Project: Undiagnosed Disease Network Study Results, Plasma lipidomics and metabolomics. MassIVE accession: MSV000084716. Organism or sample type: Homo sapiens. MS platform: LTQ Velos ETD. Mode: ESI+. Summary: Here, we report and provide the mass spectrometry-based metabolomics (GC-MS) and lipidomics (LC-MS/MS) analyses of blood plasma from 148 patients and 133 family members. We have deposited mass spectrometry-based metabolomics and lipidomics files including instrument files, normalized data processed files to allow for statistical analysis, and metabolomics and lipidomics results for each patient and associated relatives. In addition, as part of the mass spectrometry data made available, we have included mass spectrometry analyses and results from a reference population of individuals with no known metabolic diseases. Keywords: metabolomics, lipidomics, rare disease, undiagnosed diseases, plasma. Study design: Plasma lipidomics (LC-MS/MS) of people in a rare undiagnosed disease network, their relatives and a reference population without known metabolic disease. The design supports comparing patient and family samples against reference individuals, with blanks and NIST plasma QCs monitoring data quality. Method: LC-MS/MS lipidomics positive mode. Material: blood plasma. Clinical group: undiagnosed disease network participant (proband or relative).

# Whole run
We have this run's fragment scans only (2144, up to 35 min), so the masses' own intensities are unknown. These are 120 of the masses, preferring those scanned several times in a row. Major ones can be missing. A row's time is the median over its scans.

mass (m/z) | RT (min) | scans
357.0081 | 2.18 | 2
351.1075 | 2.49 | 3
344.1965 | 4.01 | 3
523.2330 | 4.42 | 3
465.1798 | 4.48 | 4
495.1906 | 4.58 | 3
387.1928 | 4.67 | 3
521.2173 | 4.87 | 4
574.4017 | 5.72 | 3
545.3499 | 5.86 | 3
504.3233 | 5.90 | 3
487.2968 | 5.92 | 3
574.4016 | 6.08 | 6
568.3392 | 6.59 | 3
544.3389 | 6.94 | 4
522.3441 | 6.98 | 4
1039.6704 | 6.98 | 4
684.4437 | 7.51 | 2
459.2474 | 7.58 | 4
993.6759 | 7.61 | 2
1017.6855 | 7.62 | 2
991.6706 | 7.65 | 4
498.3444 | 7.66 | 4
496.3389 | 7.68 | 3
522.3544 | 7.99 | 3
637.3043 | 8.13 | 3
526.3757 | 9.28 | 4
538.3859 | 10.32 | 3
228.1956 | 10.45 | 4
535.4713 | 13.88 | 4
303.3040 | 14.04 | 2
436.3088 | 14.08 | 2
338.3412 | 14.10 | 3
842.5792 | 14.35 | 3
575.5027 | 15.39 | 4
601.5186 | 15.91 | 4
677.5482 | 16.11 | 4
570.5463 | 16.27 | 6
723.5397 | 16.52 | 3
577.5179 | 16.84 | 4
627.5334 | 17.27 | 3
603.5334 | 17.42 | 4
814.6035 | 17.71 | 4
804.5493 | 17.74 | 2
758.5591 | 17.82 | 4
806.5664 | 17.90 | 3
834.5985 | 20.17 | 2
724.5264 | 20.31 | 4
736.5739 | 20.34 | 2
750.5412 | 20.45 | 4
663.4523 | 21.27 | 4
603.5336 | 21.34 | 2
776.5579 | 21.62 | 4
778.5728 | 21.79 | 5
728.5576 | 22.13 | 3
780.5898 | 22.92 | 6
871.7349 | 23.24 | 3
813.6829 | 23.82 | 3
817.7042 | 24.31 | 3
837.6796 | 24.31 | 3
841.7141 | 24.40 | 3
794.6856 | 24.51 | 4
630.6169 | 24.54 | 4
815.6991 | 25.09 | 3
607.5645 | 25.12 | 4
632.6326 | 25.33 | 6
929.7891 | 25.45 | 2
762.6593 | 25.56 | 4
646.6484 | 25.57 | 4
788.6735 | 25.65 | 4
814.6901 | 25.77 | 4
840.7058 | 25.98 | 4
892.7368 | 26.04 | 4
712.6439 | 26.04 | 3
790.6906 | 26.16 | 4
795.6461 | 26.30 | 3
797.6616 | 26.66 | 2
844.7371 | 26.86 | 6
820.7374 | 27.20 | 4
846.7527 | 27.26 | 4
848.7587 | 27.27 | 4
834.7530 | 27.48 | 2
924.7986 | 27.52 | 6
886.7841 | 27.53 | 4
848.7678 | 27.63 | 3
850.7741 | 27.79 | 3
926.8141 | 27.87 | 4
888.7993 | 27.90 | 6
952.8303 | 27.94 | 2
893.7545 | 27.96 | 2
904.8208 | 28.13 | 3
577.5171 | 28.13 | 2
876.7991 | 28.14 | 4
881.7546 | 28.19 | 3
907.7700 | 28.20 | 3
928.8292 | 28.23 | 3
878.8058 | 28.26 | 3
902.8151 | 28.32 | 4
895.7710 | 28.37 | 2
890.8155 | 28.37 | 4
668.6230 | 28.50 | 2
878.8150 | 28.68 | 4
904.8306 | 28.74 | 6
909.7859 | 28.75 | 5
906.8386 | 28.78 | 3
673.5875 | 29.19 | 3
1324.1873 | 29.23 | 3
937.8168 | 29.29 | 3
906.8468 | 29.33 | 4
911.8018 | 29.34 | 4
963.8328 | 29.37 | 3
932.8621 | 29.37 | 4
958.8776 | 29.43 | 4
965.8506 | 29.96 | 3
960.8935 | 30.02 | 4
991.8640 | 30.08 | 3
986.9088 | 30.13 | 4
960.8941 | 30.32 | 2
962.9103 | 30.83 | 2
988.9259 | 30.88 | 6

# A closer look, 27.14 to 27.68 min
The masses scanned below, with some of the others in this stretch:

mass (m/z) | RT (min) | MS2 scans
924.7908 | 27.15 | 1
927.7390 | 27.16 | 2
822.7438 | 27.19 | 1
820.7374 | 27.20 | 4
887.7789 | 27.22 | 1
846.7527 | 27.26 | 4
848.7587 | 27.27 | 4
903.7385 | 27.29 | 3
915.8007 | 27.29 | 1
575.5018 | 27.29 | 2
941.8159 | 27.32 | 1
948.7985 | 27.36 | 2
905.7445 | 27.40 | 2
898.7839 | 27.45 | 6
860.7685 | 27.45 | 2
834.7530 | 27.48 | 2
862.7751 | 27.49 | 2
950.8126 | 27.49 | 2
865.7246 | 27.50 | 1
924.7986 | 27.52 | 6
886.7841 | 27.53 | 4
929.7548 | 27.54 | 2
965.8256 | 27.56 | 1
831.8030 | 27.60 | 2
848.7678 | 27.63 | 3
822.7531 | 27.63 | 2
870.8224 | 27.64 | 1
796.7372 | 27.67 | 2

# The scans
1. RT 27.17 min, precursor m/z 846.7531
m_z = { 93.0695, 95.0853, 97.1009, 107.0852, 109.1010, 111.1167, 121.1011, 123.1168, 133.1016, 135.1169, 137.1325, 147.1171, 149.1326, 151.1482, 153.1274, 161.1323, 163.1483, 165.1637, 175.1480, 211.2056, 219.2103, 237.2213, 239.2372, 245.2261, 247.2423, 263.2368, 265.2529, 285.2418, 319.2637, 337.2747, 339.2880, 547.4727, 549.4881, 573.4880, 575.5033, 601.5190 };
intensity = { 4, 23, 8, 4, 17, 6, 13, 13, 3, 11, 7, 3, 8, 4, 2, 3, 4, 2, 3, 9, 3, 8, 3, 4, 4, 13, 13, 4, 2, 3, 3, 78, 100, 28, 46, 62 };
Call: Lipid: TG 50:3 (C53H96O6, [M+NH4]+).
Peak assignments:
  m/z 601.5190 C39H69O4+
  m/z 575.5033 C37H67O4+
  m/z 573.4880 C37H65O4+
  m/z 549.4881 C35H65O4+
  m/z 547.4727 C35H63O4+
  m/z 265.2529 C18H33O+
  m/z 263.2368 C18H31O+
  m/z 247.2423 C18H31+
  m/z 245.2261 C18H29+
  m/z 237.2213 C16H29O+
  m/z 211.2056 C14H27O+
  m/z 163.1483 C12H19+
  m/z 149.1326 C11H17+
  m/z 137.1325 C10H17+
  m/z 135.1169 C10H15+
  m/z 123.1168 C9H15+
  m/z 121.1011 C9H13+
  m/z 111.1167 C8H15+
  m/z 109.1010 C8H13+
  m/z 107.0852 C8H11+
  m/z 97.1009 C7H13+
  m/z 95.0853 C7H11+
  m/z 93.0695 C7H9+

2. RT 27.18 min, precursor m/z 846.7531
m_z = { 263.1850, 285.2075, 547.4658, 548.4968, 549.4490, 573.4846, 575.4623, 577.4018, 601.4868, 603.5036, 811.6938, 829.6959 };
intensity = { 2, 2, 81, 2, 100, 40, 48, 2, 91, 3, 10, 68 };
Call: Ion formula probably C53H100NO6+.

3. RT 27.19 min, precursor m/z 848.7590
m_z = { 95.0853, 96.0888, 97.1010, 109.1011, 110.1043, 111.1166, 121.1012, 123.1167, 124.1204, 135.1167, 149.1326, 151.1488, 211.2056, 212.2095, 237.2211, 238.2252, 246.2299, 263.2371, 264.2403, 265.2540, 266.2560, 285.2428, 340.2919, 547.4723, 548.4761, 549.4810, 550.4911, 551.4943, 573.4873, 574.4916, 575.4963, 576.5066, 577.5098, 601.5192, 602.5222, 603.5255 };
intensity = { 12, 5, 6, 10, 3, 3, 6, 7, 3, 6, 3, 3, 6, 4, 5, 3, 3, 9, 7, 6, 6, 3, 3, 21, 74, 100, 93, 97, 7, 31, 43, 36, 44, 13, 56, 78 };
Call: Composition C53H100NO6+; not identified further. The selected precursor is its M+2 isotope peak.

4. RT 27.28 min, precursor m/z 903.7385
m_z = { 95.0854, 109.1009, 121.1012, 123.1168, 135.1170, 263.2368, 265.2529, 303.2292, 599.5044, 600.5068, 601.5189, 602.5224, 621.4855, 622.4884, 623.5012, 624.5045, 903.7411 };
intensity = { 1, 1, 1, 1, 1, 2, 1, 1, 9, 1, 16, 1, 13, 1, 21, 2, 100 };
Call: Ion C57H100NaO6+, likely [M+Na]+ of C57H100O6; structure open. Likely class: Glycerolipids.
Peak assignments:
  m/z 903.7411 C57H100NaO6+ precursor
  m/z 599.5044 C39H67O4+
  m/z 303.2292 C18H32NaO2+
  m/z 265.2529 C18H33O+
  m/z 263.2368 C18H31O+
  m/z 135.1170 C10H15+
  m/z 95.0854 C7H11+

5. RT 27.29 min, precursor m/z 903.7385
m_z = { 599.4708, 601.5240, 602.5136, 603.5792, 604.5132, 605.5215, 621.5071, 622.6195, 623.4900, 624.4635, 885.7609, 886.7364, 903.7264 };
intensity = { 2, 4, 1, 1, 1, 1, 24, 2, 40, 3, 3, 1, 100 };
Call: Composition C57H100NaO6+; not identified further. This scan alone may not settle the call.

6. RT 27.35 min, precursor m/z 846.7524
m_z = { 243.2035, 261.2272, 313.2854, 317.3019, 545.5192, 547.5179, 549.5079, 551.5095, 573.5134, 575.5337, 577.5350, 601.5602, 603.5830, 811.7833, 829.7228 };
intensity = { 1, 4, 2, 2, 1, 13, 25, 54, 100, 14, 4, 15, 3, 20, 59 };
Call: Composition C53H100NO6+; not identified further. This scan alone may not settle the call.

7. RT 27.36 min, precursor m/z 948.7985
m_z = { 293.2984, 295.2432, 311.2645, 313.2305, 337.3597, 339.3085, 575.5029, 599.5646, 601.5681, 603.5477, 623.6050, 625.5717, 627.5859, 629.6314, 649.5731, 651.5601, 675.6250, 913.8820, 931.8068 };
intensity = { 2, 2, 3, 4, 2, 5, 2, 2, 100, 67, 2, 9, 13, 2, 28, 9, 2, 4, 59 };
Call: Ion C61H106NO6+, likely [M+NH4]+ of C61H102O6; structure open. Likely class: Glycerolipids.
Peak assignments:
  m/z 627.5859 C46H75+
  m/z 625.5717 C46H73+
  m/z 603.5477 C43H71O+
  m/z 601.5681 C44H73+

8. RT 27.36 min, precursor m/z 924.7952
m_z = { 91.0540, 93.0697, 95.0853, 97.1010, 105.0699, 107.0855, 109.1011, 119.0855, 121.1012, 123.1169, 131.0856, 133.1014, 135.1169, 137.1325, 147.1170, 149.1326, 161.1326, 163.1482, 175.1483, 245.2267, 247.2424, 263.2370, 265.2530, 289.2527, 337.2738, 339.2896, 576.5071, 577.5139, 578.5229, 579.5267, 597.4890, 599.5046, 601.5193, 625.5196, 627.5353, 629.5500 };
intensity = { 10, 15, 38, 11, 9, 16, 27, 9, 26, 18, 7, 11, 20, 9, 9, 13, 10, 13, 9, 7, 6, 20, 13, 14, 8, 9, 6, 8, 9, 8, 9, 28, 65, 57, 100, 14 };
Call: [M+NH4]+ of TG 56:6, C59H102O6 (rule-based lipid annotation). Only the total of carbons and double bonds is known.
Peak assignments:
  m/z 629.5500 C41H73O4+
  m/z 627.5353 C41H71O4+
  m/z 625.5196 C41H69O4+
  m/z 601.5193 C39H69O4+
  m/z 599.5046 C39H67O4+
  m/z 597.4890 C39H65O4+
  m/z 339.2896 C21H39O3+
  m/z 337.2738 C21H37O3+
  m/z 289.2527 C20H33O+
  m/z 265.2530 C18H33O+
  m/z 263.2370 C18H31O+
  m/z 247.2424 C18H31+
  m/z 245.2267 C18H29+
  m/z 175.1483 C13H19+
  m/z 163.1482 C12H19+
  m/z 161.1326 C12H17+
  m/z 149.1326 C11H17+
  m/z 147.1170 C11H15+
  m/z 137.1325 C10H17+
  m/z 135.1169 C10H15+
  m/z 133.1014 C10H13+
  m/z 131.0856 C10H11+
  m/z 123.1169 C9H15+
  m/z 121.1012 C9H13+
  m/z 119.0855 C9H11+
  m/z 109.1011 C8H13+
  m/z 107.0855 C8H11+
  m/z 105.0699 C8H9+
  m/z 97.1010 C7H13+
  m/z 95.0853 C7H11+
  m/z 93.0697 C7H9+
  m/z 91.0540 C7H7+

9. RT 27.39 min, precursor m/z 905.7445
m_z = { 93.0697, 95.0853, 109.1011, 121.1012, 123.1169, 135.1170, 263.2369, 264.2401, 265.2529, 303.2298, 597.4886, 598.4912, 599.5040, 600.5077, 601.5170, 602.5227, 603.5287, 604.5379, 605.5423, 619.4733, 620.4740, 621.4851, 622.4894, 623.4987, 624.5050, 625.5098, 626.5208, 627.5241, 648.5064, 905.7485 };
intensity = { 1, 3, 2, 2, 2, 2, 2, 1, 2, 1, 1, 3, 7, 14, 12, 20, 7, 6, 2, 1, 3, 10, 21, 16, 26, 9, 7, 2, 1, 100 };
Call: Ion formula probably C57H100NaO6+. Likely class: Glycerolipids. The selected precursor is its M+2 isotope peak.

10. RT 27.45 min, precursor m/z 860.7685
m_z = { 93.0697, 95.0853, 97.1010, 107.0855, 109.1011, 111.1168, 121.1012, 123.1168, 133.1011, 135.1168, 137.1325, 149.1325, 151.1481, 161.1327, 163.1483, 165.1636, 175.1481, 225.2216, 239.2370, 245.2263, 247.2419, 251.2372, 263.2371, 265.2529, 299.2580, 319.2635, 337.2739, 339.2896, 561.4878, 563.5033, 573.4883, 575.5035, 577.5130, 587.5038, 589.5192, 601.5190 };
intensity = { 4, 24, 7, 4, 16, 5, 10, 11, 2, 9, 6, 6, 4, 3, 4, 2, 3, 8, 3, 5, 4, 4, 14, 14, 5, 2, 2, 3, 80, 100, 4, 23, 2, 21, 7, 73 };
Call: Level 3: TG 51:3 | C54H98O6 | [M+NH4]+. Only the total of carbons and double bonds is known.
Peak assignments:
  m/z 601.5190 C39H69O4+
  m/z 589.5192 C38H69O4+
  m/z 587.5038 C38H67O4+
  m/z 575.5035 C37H67O4+
  m/z 563.5033 C36H67O4+
  m/z 561.4878 C36H65O4+
  m/z 299.2580 C18H35O3+
  m/z 265.2529 C18H33O+
  m/z 263.2371 C18H31O+
  m/z 245.2263 C18H29+
  m/z 225.2216 C15H29O+
  m/z 163.1483 C12H19+
  m/z 151.1481 C11H19+
  m/z 149.1325 C11H17+
  m/z 137.1325 C10H17+
  m/z 135.1168 C10H15+
  m/z 123.1168 C9H15+
  m/z 121.1012 C9H13+
  m/z 111.1168 C8H15+
  m/z 109.1011 C8H13+
  m/z 107.0855 C8H11+
  m/z 97.1010 C7H13+
  m/z 95.0853 C7H11+
  m/z 93.0697 C7H9+

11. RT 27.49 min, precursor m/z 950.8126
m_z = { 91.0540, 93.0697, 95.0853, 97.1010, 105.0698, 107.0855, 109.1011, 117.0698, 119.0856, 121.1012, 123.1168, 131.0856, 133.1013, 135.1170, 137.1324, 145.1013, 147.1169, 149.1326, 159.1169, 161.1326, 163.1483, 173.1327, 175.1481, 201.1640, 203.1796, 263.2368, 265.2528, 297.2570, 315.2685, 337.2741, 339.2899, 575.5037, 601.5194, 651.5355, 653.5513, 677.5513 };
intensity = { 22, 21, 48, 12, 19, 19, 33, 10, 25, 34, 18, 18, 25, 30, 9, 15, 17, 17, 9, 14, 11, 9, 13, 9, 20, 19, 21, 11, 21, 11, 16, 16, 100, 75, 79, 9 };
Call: [M+NH4]+ of TG 58:7, C61H104O6 (rule-based lipid annotation).
Peak assignments:
  m/z 677.5513 C45H73O4+
  m/z 653.5513 C43H73O4+
  m/z 651.5355 C43H71O4+
  m/z 601.5194 C39H69O4+
  m/z 575.5037 C37H67O4+
  m/z 339.2899 C21H39O3+
  m/z 337.2741 C21H37O3+
  m/z 315.2685 C22H35O+
  m/z 297.2570 C22H33+
  m/z 265.2528 C18H33O+
  m/z 263.2368 C18H31O+
  m/z 203.1796 C15H23+
  m/z 201.1640 C15H21+
  m/z 175.1481 C13H19+
  m/z 173.1327 C13H17+
  m/z 163.1483 C12H19+
  m/z 161.1326 C12H17+
  m/z 159.1169 C12H15+
  m/z 149.1326 C11H17+
  m/z 147.1169 C11H15+
  m/z 145.1013 C11H13+
  m/z 137.1324 C10H17+
  m/z 135.1170 C10H15+
  m/z 133.1013 C10H13+
  m/z 131.0856 C10H11+
  m/z 123.1168 C9H15+
  m/z 121.1012 C9H13+
  m/z 119.0856 C9H11+
  m/z 117.0698 C9H9+
  m/z 109.1011 C8H13+
  m/z 107.0855 C8H11+
  m/z 105.0698 C8H9+
  m/z 97.1010 C7H13+
  m/z 95.0853 C7H11+
  m/z 93.0697 C7H9+
  m/z 91.0540 C7H7+

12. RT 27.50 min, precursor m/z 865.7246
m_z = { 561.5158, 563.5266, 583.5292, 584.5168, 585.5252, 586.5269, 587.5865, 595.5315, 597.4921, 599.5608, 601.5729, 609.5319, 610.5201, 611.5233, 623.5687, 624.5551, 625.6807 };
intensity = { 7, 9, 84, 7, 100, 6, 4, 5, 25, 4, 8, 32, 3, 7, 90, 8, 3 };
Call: Elutes with scan 10, and together they fit one molecule, C54H98O6, as [M+NH4]+ there and [M+Na]+ here. The ion is then C54H98NaO6+.
Peak assignments:
  m/z 595.5315 C37H71O5+
  m/z 585.5252 C39H69O3+
  m/z 583.5292 C36H71O5+

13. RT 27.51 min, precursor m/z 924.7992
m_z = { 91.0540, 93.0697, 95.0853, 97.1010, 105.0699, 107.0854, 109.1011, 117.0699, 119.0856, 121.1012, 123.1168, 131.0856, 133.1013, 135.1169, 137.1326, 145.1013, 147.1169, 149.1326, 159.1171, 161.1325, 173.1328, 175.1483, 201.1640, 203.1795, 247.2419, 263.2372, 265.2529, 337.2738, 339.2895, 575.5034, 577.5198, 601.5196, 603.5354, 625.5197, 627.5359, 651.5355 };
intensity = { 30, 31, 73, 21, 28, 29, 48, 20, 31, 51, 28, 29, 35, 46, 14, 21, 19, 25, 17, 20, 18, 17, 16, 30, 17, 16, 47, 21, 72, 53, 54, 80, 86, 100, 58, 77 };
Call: [M+NH4]+ of TG 56:6, C59H102O6 (rule-based lipid annotation).
Peak assignments:
  m/z 651.5355 C43H71O4+
  m/z 627.5359 C41H71O4+
  m/z 625.5197 C41H69O4+
  m/z 603.5354 C39H71O4+
  m/z 601.5196 C39H69O4+
  m/z 577.5198 C37H69O4+
  m/z 575.5034 C37H67O4+
  m/z 339.2895 C21H39O3+
  m/z 337.2738 C21H37O3+
  m/z 265.2529 C18H33O+
  m/z 263.2372 C18H31O+
  m/z 247.2419 C18H31+
  m/z 203.1795 C15H23+
  m/z 201.1640 C15H21+
  m/z 175.1483 C13H19+
  m/z 173.1328 C13H17+
  m/z 161.1325 C12H17+
  m/z 159.1171 C12H15+
  m/z 149.1326 C11H17+
  m/z 147.1169 C11H15+
  m/z 145.1013 C11H13+
  m/z 137.1326 C10H17+
  m/z 135.1169 C10H15+
  m/z 133.1013 C10H13+
  m/z 131.0856 C10H11+
  m/z 123.1168 C9H15+
  m/z 121.1012 C9H13+
  m/z 119.0856 C9H11+
  m/z 117.0699 C9H9+
  m/z 109.1011 C8H13+
  m/z 107.0854 C8H11+
  m/z 105.0699 C8H9+
  m/z 97.1010 C7H13+
  m/z 95.0853 C7H11+
  m/z 93.0697 C7H9+
  m/z 91.0540 C7H7+

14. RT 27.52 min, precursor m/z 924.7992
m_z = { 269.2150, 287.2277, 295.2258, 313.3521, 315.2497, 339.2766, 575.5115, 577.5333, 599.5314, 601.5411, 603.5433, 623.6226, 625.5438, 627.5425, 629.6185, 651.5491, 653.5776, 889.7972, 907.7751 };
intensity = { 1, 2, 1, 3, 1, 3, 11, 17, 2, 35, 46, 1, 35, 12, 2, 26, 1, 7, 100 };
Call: Composition C59H106NO6+; not identified further. Likely class: Glycerolipids.
Peak assignments:
  m/z 907.7751 C59H103O6+
  m/z 625.5438 C41H71NO3+•
  m/z 601.5411 C36H73O6+
  m/z 577.5333 C41H69O+

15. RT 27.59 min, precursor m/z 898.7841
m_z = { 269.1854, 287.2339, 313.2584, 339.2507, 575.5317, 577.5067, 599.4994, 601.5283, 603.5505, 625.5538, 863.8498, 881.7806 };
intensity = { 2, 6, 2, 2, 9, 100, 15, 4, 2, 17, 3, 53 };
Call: Composition C57H104NO6+; not identified further. Likely class: Glycerolipids.
Peak assignments:
  m/z 881.7806 C57H103NO5+•
  m/z 625.5538 C42H73O3+
  m/z 577.5067 C36H67NO4+•

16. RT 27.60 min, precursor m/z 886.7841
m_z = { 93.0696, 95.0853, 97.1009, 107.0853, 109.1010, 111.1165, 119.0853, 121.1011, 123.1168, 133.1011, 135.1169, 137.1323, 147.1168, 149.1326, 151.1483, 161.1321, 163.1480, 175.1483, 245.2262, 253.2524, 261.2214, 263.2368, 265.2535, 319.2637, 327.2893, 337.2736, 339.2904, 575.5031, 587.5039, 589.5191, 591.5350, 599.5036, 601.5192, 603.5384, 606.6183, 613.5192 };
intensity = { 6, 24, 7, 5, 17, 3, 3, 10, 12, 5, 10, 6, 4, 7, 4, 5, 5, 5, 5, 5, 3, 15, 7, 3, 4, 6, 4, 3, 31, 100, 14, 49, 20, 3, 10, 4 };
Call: [M+NH4]+ of TG 53:4, C56H100O6 (rule-based lipid annotation). Only the total of carbons and double bonds is known.
Peak assignments:
  m/z 606.6183 C40H80NO2+
  m/z 601.5192 C39H69O4+
  m/z 599.5036 C39H67O4+
  m/z 591.5350 C38H71O4+
  m/z 589.5191 C38H69O4+
  m/z 587.5039 C38H67O4+
  m/z 339.2904 C21H39O3+
  m/z 337.2736 C21H37O3+
  m/z 265.2535 C18H33O+
  m/z 263.2368 C18H31O+
  m/z 253.2524 C17H33O+
  m/z 245.2262 C18H29+
  m/z 175.1483 C13H19+
  m/z 163.1480 C12H19+
  m/z 161.1321 C12H17+
  m/z 151.1483 C11H19+
  m/z 149.1326 C11H17+
  m/z 137.1323 C10H17+
  m/z 135.1169 C10H15+
  m/z 133.1011 C10H13+
  m/z 123.1168 C9H15+
  m/z 121.1011 C9H13+
  m/z 109.1010 C8H13+
  m/z 107.0853 C8H11+
  m/z 97.1009 C7H13+
  m/z 95.0853 C7H11+
  m/z 93.0696 C7H9+

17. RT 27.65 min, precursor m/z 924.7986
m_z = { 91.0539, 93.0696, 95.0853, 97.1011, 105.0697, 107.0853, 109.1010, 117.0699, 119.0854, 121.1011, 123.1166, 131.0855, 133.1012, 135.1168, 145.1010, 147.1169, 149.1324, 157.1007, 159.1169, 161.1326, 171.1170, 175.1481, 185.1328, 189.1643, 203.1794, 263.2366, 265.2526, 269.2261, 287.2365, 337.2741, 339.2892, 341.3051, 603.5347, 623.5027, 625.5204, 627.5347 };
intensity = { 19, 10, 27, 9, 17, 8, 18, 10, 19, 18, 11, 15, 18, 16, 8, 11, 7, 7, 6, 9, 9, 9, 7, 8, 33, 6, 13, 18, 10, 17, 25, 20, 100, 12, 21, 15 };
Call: [M+NH4]+ of TG 56:6, C59H102O6 (rule-based lipid annotation). Only the total of carbons and double bonds is known.
Peak assignments:
  m/z 627.5347 C41H71O4+
  m/z 625.5204 C41H69O4+
  m/z 623.5027 C41H67O4+
  m/z 603.5347 C39H71O4+
  m/z 341.3051 C21H41O3+
  m/z 339.2892 C21H39O3+
  m/z 337.2741 C21H37O3+
  m/z 287.2365 C20H31O+
  m/z 269.2261 C20H29+
  m/z 265.2526 C18H33O+
  m/z 263.2366 C18H31O+
  m/z 203.1794 C15H23+
  m/z 189.1643 C14H21+
  m/z 185.1328 C14H17+
  m/z 175.1481 C13H19+
  m/z 171.1170 C13H15+
  m/z 161.1326 C12H17+
  m/z 159.1169 C12H15+
  m/z 157.1007 C12H13+
  m/z 149.1324 C11H17+
  m/z 147.1169 C11H15+
  m/z 145.1010 C11H13+
  m/z 135.1168 C10H15+
  m/z 133.1012 C10H13+
  m/z 131.0855 C10H11+
  m/z 123.1166 C9H15+
  m/z 121.1011 C9H13+
  m/z 119.0854 C9H11+
  m/z 117.0699 C9H9+
  m/z 109.1010 C8H13+
  m/z 107.0853 C8H11+
  m/z 105.0697 C8H9+
  m/z 97.1011 C7H13+
  m/z 95.0853 C7H11+
  m/z 93.0696 C7H9+
  m/z 91.0539 C7H7+

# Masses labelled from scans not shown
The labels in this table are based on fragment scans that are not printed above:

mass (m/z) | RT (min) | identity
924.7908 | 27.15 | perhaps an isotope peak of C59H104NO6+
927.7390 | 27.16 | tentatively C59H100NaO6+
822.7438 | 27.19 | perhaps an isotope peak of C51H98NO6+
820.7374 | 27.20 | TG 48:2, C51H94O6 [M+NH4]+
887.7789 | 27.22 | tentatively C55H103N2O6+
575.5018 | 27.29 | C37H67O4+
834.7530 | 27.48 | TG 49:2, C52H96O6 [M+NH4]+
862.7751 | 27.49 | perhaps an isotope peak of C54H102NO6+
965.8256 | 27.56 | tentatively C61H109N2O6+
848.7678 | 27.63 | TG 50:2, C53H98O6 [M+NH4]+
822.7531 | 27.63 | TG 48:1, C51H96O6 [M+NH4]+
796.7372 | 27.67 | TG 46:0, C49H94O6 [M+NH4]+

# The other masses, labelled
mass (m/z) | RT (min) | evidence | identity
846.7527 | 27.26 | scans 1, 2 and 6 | TG 50:3, C53H96O6 [M+NH4]+
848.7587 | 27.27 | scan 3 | perhaps an isotope peak of C53H100NO6+
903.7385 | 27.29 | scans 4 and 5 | probably C57H100O6 [M+Na]+
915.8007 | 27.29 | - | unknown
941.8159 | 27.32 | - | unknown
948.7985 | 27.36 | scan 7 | probably C61H102O6 [M+NH4]+
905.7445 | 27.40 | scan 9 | perhaps an isotope peak of C57H100NaO6+
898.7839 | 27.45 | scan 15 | C57H104NO6+
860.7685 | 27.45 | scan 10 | TG 51:3, C54H98O6 [M+NH4]+
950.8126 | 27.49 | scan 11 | TG 58:7, C61H104O6 [M+NH4]+
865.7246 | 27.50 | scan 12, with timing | probably [M+Na]+ of the molecule that gives 860.7685 (TG 51:3)
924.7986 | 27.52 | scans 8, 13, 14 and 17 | TG 56:6, C59H102O6 [M+NH4]+
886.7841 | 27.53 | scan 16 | TG 53:4, C56H100O6 [M+NH4]+
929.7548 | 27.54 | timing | probably [M+Na]+ of the molecule that gives 924.7986 (TG 56:6)
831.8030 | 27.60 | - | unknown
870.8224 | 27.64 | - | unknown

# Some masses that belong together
- At 27.45 min, 2 masses probably come from one molecule, TG 51:3 (C54H98O6): 860.7685 [M+NH4]+ and 865.7246 [M+Na]+.
- At 27.52 min, 2 masses probably come from one molecule, TG 56:6 (C59H102O6): 924.7986 [M+NH4]+ and 929.7548 [M+Na]+.